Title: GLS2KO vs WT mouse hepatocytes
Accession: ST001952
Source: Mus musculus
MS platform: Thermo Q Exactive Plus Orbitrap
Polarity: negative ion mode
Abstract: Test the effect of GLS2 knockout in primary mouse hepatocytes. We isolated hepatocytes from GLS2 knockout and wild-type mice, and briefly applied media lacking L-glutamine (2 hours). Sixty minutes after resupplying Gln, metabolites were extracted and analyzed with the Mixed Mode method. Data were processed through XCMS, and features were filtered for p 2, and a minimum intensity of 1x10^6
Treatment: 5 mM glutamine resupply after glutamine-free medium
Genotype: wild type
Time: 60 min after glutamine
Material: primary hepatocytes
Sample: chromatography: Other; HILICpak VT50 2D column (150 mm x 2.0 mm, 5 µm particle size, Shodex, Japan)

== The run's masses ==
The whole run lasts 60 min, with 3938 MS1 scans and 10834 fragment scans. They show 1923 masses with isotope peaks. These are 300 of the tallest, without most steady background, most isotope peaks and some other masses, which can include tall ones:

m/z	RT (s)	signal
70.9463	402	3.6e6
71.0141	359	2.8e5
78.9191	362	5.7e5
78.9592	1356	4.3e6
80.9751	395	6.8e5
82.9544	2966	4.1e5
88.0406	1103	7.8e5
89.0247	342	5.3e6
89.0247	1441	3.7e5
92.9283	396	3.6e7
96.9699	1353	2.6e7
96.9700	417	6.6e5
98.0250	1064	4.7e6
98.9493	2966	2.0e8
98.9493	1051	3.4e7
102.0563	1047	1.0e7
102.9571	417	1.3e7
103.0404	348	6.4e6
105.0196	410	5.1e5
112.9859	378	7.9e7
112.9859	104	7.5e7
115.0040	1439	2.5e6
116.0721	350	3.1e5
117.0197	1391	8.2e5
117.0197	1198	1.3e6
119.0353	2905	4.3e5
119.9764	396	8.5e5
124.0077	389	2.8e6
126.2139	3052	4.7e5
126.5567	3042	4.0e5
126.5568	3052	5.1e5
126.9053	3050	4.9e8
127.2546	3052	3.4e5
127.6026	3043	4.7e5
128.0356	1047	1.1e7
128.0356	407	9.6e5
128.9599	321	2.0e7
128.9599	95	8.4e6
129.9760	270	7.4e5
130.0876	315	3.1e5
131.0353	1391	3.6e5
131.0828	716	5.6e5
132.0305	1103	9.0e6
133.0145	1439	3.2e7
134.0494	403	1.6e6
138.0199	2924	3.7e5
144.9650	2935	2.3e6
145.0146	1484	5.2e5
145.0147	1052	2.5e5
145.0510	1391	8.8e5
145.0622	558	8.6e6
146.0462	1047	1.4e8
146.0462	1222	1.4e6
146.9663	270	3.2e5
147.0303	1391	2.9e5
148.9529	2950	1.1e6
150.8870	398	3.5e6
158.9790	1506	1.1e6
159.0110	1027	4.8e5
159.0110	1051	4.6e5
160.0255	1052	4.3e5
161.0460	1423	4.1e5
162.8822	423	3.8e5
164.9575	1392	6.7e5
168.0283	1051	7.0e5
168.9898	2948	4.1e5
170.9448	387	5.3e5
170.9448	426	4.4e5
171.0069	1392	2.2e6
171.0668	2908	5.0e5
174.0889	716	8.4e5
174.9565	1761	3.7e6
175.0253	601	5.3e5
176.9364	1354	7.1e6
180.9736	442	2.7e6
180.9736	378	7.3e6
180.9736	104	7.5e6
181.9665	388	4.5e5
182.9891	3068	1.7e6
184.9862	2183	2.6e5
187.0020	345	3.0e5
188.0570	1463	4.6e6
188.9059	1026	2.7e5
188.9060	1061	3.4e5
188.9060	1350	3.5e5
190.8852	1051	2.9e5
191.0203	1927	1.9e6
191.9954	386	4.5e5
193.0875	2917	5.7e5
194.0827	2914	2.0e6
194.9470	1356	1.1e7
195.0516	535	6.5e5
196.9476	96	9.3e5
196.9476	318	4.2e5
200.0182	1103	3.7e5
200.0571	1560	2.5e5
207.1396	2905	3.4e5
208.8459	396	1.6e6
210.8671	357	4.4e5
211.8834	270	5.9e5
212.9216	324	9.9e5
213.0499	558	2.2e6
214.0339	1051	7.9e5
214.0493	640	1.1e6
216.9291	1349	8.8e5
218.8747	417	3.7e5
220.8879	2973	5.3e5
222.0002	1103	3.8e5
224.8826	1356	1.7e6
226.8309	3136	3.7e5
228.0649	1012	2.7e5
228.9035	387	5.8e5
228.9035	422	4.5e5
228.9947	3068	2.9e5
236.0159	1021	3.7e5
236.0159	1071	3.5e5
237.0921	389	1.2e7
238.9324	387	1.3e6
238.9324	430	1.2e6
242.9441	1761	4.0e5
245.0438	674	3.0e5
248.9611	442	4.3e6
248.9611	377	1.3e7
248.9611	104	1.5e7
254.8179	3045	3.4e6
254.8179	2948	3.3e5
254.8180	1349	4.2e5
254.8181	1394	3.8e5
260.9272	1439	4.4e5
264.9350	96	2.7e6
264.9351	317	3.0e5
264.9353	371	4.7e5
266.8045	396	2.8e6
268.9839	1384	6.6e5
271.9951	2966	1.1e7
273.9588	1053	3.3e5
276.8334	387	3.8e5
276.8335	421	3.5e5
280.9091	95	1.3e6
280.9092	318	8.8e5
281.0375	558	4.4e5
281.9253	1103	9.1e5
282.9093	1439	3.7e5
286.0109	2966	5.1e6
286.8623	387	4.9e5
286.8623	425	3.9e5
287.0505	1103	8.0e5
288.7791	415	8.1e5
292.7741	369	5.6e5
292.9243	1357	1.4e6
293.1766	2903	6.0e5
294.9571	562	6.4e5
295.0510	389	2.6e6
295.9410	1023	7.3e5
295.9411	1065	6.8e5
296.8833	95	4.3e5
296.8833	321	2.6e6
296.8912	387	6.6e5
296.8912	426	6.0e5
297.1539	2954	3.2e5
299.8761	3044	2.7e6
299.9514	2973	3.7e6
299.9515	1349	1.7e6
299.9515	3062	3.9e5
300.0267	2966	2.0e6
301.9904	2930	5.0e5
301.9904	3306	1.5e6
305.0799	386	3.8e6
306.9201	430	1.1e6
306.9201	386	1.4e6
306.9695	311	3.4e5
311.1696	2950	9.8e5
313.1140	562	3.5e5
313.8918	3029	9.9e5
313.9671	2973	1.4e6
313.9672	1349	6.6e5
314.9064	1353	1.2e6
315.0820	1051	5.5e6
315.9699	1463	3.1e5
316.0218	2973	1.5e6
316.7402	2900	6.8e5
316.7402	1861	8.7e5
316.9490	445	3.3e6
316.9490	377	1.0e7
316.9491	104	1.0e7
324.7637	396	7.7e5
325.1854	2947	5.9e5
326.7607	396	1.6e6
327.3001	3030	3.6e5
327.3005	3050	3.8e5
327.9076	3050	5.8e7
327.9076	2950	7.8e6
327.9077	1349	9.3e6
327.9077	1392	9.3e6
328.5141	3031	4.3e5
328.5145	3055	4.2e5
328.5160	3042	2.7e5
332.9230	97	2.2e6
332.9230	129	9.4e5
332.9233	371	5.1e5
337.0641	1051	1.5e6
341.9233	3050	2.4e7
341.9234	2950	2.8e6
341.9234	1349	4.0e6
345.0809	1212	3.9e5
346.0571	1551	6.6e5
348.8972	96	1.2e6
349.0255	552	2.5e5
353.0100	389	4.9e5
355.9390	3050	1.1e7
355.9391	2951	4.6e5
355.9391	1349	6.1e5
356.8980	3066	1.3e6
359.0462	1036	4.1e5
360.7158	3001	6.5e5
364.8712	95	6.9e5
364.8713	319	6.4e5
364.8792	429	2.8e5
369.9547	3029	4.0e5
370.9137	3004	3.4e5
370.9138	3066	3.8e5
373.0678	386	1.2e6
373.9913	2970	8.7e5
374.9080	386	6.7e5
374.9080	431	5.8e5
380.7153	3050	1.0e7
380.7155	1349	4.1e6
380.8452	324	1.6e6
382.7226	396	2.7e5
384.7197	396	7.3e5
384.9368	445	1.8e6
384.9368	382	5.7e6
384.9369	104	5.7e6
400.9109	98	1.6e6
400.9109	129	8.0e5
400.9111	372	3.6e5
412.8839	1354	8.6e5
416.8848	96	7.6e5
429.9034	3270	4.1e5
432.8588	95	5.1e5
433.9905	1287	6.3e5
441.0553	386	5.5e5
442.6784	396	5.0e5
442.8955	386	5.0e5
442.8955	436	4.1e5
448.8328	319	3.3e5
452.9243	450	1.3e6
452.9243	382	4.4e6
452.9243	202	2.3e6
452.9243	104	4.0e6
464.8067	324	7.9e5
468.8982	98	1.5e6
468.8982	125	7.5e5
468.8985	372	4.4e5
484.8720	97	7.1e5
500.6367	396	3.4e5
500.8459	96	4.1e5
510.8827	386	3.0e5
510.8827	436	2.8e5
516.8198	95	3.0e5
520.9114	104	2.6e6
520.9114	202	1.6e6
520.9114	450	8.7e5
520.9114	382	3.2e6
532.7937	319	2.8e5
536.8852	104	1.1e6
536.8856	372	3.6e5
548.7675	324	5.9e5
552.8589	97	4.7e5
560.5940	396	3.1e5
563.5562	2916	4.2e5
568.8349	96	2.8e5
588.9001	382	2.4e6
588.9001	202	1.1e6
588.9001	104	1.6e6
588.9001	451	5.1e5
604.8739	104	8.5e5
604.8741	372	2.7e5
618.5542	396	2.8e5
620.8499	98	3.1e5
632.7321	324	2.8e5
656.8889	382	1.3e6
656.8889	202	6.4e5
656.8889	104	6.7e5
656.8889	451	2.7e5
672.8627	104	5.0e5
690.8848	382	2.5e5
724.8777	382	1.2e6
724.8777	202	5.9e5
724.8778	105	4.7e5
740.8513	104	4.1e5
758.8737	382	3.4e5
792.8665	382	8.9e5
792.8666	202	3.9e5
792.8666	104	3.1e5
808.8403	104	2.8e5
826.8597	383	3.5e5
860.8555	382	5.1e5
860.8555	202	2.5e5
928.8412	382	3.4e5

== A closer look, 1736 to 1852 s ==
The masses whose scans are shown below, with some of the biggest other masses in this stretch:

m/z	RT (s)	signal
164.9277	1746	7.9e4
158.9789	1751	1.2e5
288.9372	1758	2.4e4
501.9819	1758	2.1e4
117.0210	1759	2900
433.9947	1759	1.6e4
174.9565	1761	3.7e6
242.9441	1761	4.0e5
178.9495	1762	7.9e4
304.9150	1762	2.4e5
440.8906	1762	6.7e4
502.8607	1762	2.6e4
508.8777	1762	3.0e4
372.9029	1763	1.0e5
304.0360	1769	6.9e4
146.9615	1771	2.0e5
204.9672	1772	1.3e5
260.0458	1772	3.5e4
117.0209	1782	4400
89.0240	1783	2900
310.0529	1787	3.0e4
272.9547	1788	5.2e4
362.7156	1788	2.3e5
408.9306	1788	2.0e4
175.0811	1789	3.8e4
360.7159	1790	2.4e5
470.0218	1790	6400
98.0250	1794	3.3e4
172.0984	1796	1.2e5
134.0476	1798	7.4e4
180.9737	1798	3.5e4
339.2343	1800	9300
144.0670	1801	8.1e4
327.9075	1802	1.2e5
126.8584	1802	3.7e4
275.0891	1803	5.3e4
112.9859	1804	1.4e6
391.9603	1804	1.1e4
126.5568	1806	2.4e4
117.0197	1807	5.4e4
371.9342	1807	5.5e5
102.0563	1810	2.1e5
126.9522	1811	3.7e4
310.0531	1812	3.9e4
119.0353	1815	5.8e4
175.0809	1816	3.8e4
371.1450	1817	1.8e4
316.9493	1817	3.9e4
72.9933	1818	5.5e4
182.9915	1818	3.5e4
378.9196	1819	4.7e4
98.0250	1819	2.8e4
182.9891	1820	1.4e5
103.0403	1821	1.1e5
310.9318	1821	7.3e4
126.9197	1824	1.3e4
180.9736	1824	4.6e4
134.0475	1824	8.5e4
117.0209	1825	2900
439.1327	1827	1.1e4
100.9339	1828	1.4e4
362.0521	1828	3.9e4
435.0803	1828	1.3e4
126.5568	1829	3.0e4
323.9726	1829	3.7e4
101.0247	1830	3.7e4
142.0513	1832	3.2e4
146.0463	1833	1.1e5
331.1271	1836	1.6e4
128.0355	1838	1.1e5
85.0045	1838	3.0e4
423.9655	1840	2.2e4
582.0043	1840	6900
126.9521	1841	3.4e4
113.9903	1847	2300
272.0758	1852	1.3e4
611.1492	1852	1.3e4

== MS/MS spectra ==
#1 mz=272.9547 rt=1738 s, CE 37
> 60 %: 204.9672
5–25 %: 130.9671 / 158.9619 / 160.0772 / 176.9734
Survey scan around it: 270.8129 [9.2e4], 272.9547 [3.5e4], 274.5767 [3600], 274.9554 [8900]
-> Reads as inorganic or metal-containing ion.

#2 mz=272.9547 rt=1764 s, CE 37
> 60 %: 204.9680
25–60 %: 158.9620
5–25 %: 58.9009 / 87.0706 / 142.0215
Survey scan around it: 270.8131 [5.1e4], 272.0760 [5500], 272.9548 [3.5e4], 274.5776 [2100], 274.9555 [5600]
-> Reads as inorganic or metal-containing ion.

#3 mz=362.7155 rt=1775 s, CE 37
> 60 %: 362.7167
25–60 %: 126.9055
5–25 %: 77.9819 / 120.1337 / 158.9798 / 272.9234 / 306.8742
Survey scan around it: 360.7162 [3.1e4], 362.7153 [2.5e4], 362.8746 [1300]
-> Reads as inorganic or metal-containing ion.

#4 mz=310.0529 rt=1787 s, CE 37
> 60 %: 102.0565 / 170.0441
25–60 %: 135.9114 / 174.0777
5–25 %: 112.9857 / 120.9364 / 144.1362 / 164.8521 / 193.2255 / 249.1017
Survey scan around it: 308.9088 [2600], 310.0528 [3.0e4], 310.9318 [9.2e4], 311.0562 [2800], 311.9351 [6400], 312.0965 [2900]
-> Unknown.

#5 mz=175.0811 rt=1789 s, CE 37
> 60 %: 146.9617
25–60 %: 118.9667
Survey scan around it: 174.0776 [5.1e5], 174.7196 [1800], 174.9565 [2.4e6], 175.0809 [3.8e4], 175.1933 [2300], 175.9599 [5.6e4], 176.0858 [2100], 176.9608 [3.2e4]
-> Reads as inorganic or metal-containing ion. The spectrum may be mixed.

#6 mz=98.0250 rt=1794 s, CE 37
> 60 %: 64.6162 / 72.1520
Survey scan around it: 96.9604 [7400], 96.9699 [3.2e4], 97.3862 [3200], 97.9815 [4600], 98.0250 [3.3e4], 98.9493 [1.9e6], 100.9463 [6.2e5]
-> The ion is C4H4NO2-. A better scan would help confirm this. Much of the strong signal is not assigned to this ion.

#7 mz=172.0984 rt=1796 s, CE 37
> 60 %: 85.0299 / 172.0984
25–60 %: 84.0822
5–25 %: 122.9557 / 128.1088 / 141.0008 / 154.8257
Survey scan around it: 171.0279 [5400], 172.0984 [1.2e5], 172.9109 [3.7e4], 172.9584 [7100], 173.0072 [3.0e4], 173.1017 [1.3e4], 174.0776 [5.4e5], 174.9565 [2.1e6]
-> Neutral losses: CO2 to 128.1088. Ion C8H14NO3-, likely [M-H]- of C8H15NO3; structure open.
Structure candidates for C8H15NO3 [M-H]-, most likely first:
  Acrylamide-sodium acrylate resin, CCC(CC(C)C(=O)O)C(N)=O: 14%
  none of these: 86%

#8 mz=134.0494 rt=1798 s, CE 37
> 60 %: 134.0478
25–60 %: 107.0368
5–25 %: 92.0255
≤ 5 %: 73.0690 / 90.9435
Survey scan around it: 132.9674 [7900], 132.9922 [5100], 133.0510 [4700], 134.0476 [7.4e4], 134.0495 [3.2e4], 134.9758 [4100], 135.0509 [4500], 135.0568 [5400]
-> Assigned ions: 107.0368 C4H3N4-, 92.0255 C4H2N3-. Tentative composition C5H4N5-.
Structure candidates for C5H5N5 [M-H]-, most likely first:
  Adenine, Nc1nc[nH]c2ncnc1-2: 21%
  1H-Pyrazolo[3,4-d]pyrimidin-4-amine, Nc1ncnc2[nH]ncc12: 5%
  none of these: 74%

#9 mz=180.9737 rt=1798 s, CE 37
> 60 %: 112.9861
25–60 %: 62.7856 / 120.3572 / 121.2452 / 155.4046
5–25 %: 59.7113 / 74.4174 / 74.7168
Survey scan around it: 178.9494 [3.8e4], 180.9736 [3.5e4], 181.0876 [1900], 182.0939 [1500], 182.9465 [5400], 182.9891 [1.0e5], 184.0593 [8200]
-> Tentative composition C3HF3NaO4-. This ion alone may not settle the call. Much of the strong signal is not assigned to this ion.

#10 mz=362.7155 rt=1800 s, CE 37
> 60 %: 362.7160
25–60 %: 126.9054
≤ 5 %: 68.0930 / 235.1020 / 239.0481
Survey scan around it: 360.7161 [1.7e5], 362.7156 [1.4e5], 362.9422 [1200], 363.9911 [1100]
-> Reads as inorganic or metal-containing ion.

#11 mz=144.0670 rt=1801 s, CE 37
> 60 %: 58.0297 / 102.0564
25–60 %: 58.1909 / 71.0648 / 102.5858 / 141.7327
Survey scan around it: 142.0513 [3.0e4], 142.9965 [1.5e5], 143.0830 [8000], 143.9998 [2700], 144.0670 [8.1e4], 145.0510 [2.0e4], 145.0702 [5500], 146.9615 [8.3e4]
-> Neutral losses: C2H2O to 102.0564. Fragment formulas: 102.0564 C4H8NO2-, 58.0297 C2H4NO-. Ion C6H10NO3-, likely [M-H]- of C6H11NO3; structure open. Likely class: Carboxylic acids and derivatives.
Structure candidates for C6H11NO3 [M-H]-, most likely first:
  4-acetamidobutanoate, CC(=O)NCCCC(=O)O: 17%
  2-acetamidobutanoic acid, CCC(NC(C)=O)C(=O)O: 5%
  none of these: 78%

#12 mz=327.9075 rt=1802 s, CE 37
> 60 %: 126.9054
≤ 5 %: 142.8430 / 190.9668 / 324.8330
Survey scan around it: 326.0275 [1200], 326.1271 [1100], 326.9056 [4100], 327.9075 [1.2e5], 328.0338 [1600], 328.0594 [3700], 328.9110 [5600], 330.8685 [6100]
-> Reads as inorganic or metal-containing ion.

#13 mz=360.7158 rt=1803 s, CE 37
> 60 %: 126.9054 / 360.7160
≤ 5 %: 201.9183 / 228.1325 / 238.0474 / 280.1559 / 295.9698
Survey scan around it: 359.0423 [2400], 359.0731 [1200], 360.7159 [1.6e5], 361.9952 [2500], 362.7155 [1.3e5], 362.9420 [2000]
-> Reads as inorganic or metal-containing ion.

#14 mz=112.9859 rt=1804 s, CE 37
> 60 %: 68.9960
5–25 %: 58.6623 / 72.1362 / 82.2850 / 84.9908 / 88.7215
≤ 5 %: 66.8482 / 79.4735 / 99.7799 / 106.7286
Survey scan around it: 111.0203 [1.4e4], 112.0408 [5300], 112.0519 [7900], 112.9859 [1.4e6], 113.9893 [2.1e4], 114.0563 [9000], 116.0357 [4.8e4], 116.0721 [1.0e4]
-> Neutral losses: CO2 to 68.9960. Fragments: 84.9908 CF3O-, 68.9960 CF3-. Tentatively Trifluoroacetic acid, O=C(O)C(F)(F)F or a related isomer (C2HF3O2, [M-H]-).
Structure candidates for C2HF3O2 [M-H]-, most likely first:
  Trifluoroacetic acid, O=C(O)C(F)(F)F: 48%
  none of these: 52%

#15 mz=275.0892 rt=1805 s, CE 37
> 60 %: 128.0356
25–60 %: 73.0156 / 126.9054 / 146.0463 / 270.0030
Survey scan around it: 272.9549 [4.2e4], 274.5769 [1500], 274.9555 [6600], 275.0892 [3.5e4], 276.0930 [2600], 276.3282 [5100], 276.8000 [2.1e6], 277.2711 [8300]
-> Assigned ions: 146.0463 C5H8NO4-, 128.0356 C5H6NO3-. The ion is C10H15N2O7-. Likely class: Carboxylic acids and derivatives.

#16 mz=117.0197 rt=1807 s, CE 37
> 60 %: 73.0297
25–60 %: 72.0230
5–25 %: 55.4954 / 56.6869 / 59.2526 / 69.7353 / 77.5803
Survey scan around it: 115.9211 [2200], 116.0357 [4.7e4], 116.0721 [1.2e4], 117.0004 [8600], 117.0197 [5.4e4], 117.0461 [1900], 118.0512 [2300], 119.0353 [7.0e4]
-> Neutral losses: CO2 to 73.0297. The ion is C4H5O4-. A better scan would help confirm this.

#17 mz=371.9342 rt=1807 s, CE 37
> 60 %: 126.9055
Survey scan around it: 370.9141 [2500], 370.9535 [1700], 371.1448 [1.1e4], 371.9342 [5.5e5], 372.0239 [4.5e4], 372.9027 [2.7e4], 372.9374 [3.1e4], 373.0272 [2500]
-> Reads as inorganic or metal-containing ion. A better scan would help confirm this.

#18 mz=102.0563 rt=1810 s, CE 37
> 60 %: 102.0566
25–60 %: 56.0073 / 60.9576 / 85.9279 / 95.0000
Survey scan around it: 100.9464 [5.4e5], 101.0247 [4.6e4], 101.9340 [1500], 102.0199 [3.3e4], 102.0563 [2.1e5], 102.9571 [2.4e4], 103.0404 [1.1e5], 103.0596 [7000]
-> The ion is C4H8NO2-. Much of the strong signal is not assigned to this ion.

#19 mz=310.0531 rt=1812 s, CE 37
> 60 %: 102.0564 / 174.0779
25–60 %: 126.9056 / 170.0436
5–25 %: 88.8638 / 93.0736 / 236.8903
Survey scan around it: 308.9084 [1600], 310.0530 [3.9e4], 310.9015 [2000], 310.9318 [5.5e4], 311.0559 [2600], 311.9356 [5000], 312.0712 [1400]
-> Formula candidates: C8H12N3O10- 0.12.

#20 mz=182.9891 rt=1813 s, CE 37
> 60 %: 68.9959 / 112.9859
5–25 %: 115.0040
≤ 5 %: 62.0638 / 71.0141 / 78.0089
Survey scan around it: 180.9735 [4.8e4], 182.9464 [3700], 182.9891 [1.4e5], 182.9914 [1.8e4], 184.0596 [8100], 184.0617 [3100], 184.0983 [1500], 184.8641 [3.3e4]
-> Assigned product ions: 112.9859 C2F3O2-, 68.9959 CF3-. Tentative composition C3HF6O2-.

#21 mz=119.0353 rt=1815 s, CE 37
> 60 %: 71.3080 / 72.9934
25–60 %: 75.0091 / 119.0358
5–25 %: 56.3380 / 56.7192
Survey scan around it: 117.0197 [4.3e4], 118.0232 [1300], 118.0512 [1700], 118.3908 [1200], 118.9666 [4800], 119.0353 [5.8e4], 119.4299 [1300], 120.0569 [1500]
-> Neutral losses: C2H6O to 72.9934. Assigned ions: 75.0091 C2H3O3-, 72.9934 C2HO3-. The ion is C4H7O4-.

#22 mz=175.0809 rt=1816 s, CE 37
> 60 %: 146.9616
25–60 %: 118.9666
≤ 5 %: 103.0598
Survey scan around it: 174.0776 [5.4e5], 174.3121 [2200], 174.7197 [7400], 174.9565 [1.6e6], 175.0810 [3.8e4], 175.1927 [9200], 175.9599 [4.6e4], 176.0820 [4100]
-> Reads as inorganic or metal-containing ion. The spectrum may be mixed.

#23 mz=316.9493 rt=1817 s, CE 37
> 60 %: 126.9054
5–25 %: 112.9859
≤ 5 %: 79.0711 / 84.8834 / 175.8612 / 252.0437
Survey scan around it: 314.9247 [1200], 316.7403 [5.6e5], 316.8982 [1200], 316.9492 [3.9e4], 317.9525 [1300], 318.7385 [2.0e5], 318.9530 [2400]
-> Reads as inorganic or metal-containing ion. The spectrum may be mixed.

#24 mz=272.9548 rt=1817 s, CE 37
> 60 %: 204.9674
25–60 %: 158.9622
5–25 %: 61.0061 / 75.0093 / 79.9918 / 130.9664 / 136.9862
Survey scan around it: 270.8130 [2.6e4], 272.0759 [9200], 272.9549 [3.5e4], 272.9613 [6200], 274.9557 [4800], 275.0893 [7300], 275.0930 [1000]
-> Reads as inorganic or metal-containing ion.

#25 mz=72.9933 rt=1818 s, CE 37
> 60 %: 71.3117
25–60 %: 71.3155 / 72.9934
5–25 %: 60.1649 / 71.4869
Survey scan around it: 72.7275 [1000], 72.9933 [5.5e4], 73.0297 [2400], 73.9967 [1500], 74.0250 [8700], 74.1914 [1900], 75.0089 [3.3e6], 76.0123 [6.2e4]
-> The ion is C2HO3-. Possibly formed in the source. Much of the strong signal is not assigned to this ion.

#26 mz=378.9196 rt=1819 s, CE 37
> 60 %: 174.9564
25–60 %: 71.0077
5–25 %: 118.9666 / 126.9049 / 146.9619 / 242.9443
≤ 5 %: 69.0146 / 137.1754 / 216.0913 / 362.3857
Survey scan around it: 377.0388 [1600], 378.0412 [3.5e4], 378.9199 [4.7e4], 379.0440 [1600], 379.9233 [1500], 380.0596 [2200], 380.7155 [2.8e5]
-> Reads as inorganic or metal-containing ion.

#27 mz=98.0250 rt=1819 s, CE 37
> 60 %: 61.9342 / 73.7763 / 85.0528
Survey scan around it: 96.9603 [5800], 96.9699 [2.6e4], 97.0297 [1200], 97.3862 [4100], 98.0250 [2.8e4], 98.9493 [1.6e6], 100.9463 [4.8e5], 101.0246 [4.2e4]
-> Tentative composition C4H4NO2-. This ion alone may not settle the call. Much of the strong signal is not assigned to this ion.

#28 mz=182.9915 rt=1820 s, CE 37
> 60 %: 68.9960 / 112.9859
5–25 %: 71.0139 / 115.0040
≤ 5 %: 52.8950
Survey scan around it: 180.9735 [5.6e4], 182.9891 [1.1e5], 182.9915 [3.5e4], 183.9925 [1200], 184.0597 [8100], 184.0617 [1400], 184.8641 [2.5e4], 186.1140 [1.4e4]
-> Peaks explained: 112.9859 C2F3O2-, 68.9960 CF3-. Tentative composition C5H2F3O4-.

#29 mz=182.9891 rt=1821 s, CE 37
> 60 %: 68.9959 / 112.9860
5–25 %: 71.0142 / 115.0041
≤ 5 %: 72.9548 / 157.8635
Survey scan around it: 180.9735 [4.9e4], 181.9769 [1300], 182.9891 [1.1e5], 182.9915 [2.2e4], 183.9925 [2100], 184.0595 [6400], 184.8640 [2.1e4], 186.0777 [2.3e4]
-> Peaks explained: 112.9860 C2F3O2-, 68.9959 CF3-. Tentative composition C3HF6O2-.

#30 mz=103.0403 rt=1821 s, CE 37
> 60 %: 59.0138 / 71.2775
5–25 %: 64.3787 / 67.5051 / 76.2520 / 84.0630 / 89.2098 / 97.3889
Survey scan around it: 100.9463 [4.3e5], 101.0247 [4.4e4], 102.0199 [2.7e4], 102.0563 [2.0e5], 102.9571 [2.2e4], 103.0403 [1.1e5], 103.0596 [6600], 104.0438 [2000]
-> The ion is C4H7O3-. A better scan would help confirm this. Much of the strong signal is not assigned to this ion.

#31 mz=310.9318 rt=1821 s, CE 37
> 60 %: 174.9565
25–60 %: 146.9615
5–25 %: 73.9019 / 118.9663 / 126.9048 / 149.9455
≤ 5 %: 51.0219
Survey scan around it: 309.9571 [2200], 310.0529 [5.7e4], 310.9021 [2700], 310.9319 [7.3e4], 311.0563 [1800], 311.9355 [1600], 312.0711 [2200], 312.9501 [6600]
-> Reads as inorganic or metal-containing ion.

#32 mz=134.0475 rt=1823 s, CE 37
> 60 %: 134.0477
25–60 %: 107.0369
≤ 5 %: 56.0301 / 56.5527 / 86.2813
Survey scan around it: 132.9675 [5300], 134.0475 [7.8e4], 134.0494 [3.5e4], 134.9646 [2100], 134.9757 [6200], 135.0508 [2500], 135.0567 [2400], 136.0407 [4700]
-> Neutral losses: HCN to 107.0369. Ion C5H4N5-, likely [M-H]- of C5H5N5; structure open. A better scan would help confirm this.
Structure candidates for C5H5N5 [M-H]-, most likely first:
  Adenine, Nc1nc[nH]c2ncnc1-2: 44%
  1H-Pyrazolo[3,4-d]pyrimidin-4-amine, Nc1ncnc2[nH]ncc12: 16%
  none of these: 40%

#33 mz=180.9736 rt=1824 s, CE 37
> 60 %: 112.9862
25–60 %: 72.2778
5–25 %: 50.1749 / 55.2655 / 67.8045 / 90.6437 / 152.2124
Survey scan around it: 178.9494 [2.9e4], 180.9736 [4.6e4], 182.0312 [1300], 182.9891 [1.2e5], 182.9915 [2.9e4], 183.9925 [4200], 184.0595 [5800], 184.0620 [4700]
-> The ion is C3HF3NaO4-. This ion alone may not settle the call. Much of the strong signal is not assigned to this ion.

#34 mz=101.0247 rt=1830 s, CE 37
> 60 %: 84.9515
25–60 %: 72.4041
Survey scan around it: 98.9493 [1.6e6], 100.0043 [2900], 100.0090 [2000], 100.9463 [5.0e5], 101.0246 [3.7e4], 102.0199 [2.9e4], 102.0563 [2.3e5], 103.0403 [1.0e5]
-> Tentative composition C4H5O3-. This ion alone may not settle the call. The spectrum may be mixed.

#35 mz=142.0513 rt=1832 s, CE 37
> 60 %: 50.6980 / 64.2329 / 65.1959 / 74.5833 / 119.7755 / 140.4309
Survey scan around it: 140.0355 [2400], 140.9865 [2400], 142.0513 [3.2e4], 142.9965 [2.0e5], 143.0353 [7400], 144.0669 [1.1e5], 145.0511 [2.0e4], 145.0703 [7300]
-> The ion is C6H8NO3-. A better scan would help confirm this. Much of the strong signal is not assigned to this ion.

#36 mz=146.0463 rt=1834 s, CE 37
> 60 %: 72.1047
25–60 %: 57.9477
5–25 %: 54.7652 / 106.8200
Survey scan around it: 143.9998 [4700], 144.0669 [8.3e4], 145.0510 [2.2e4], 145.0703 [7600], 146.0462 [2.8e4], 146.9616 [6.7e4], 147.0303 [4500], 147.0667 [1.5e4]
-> Tentative composition C5H8NO4-. This ion alone may not settle the call. Much of the strong signal is not assigned to this ion.

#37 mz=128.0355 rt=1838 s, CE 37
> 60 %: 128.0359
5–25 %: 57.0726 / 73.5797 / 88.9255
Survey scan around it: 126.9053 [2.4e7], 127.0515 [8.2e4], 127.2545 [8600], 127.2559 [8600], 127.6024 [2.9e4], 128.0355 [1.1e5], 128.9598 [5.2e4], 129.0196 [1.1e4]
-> The ion is C5H6NO3-. A better scan would help confirm this.

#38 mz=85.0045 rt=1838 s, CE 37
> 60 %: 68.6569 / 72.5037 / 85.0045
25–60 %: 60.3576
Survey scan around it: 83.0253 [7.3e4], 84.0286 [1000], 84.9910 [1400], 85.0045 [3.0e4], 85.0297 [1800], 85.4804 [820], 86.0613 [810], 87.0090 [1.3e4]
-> The ion is C2HN2O2-. A better scan would help confirm this. Much of the strong signal is not assigned to this ion.

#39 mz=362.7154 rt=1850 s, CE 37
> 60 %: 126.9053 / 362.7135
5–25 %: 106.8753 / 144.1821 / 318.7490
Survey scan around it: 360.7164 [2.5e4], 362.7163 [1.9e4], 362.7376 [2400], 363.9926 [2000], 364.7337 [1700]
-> Reads as inorganic or metal-containing ion.

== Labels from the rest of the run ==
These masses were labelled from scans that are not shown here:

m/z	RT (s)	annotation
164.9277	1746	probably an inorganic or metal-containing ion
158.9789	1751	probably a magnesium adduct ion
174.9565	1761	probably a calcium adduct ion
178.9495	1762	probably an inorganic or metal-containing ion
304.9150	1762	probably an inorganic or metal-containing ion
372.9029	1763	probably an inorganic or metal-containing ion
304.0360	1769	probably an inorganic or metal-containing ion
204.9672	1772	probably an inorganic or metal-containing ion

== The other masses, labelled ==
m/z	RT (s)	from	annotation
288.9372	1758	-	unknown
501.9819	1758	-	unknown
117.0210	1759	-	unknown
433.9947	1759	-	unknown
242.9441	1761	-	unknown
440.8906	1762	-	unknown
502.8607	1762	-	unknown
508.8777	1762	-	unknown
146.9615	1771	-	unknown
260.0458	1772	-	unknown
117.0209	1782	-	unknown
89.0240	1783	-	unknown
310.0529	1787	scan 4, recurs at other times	unknown (perhaps background, or a peak's tail)
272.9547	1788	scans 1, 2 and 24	probably an inorganic or metal-containing ion
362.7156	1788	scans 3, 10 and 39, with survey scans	probably an isotope peak of 360.7159
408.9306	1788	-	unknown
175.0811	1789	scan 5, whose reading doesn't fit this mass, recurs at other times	unknown (perhaps background, or a peak's tail)
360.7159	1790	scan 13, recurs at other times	probably an inorganic or metal-containing ion (perhaps background, or a peak's tail)
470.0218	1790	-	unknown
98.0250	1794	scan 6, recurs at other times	probably C4H4NO2- (the spectrum may be mixed) (perhaps background, or a peak's tail)
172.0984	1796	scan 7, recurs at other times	probably C8H15NO3 [M-H]- (perhaps background, or a peak's tail)
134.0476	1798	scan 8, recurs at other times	tentatively C5H4N5- (perhaps background, or a peak's tail)
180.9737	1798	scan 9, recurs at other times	tentatively C3HF3NaO4- (the spectrum may be mixed) (perhaps background, or a peak's tail)
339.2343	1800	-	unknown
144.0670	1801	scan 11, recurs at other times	probably C6H11NO3 [M-H]- (perhaps background, or a peak's tail)
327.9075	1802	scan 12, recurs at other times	probably an inorganic or metal-containing ion (perhaps background, or a peak's tail)
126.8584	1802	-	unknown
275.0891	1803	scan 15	C10H15N2O7-
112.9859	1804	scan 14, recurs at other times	tentatively Trifluoroacetic acid or an isomer, C2HF3O2 [M-H]-, usually a lab contaminant (perhaps background, or a peak's tail)
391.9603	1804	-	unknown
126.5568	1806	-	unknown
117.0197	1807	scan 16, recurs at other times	probably C4H5O4- (perhaps background, or a peak's tail)
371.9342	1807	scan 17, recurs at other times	probably an inorganic or metal-containing ion (perhaps background, or a peak's tail)
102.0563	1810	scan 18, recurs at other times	probably C4H8NO2- (the spectrum may be mixed) (perhaps background, or a peak's tail)
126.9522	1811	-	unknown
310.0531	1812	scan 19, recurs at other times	unknown (perhaps background, or a peak's tail)
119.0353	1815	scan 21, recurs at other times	probably C4H7O4- (perhaps background, or a peak's tail)
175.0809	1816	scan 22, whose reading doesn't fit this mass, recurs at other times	unknown (perhaps background, or a peak's tail)
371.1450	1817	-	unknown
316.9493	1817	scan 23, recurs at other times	probably an inorganic or metal-containing ion (perhaps background, or a peak's tail)
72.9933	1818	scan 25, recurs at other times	probably C2HO3- (the spectrum may be mixed) (perhaps background, or a peak's tail)
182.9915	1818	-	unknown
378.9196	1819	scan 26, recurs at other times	probably an inorganic or metal-containing ion (perhaps background, or a peak's tail)
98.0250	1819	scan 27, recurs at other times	tentatively C4H4NO2- (the spectrum may be mixed) (perhaps background, or a peak's tail)
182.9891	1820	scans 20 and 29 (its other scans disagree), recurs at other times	tentatively C3HF6O2- (perhaps background, or a peak's tail)
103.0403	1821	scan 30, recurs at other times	probably C4H7O3- (the spectrum may be mixed) (perhaps background, or a peak's tail)
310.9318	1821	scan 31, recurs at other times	probably an inorganic or metal-containing ion (perhaps background, or a peak's tail)
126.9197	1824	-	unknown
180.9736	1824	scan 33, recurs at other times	probably C3HF3NaO4- (the spectrum may be mixed) (perhaps background, or a peak's tail)
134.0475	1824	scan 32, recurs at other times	probably C5H5N5 [M-H]- (perhaps background, or a peak's tail)
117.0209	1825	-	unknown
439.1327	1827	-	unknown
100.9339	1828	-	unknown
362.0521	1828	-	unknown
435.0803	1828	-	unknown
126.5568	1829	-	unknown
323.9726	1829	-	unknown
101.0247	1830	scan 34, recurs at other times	tentatively C4H5O3- (the spectrum may be mixed) (perhaps background, or a peak's tail)
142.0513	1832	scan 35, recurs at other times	probably C6H8NO3- (the spectrum may be mixed) (perhaps background, or a peak's tail)
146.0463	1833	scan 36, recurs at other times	tentatively C5H8NO4- (the spectrum may be mixed) (perhaps background, or a peak's tail)
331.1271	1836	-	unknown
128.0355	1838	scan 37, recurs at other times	probably C5H6NO3- (perhaps background, or a peak's tail)
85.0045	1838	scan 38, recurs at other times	probably C2HN2O2- (the spectrum may be mixed) (perhaps background, or a peak's tail)
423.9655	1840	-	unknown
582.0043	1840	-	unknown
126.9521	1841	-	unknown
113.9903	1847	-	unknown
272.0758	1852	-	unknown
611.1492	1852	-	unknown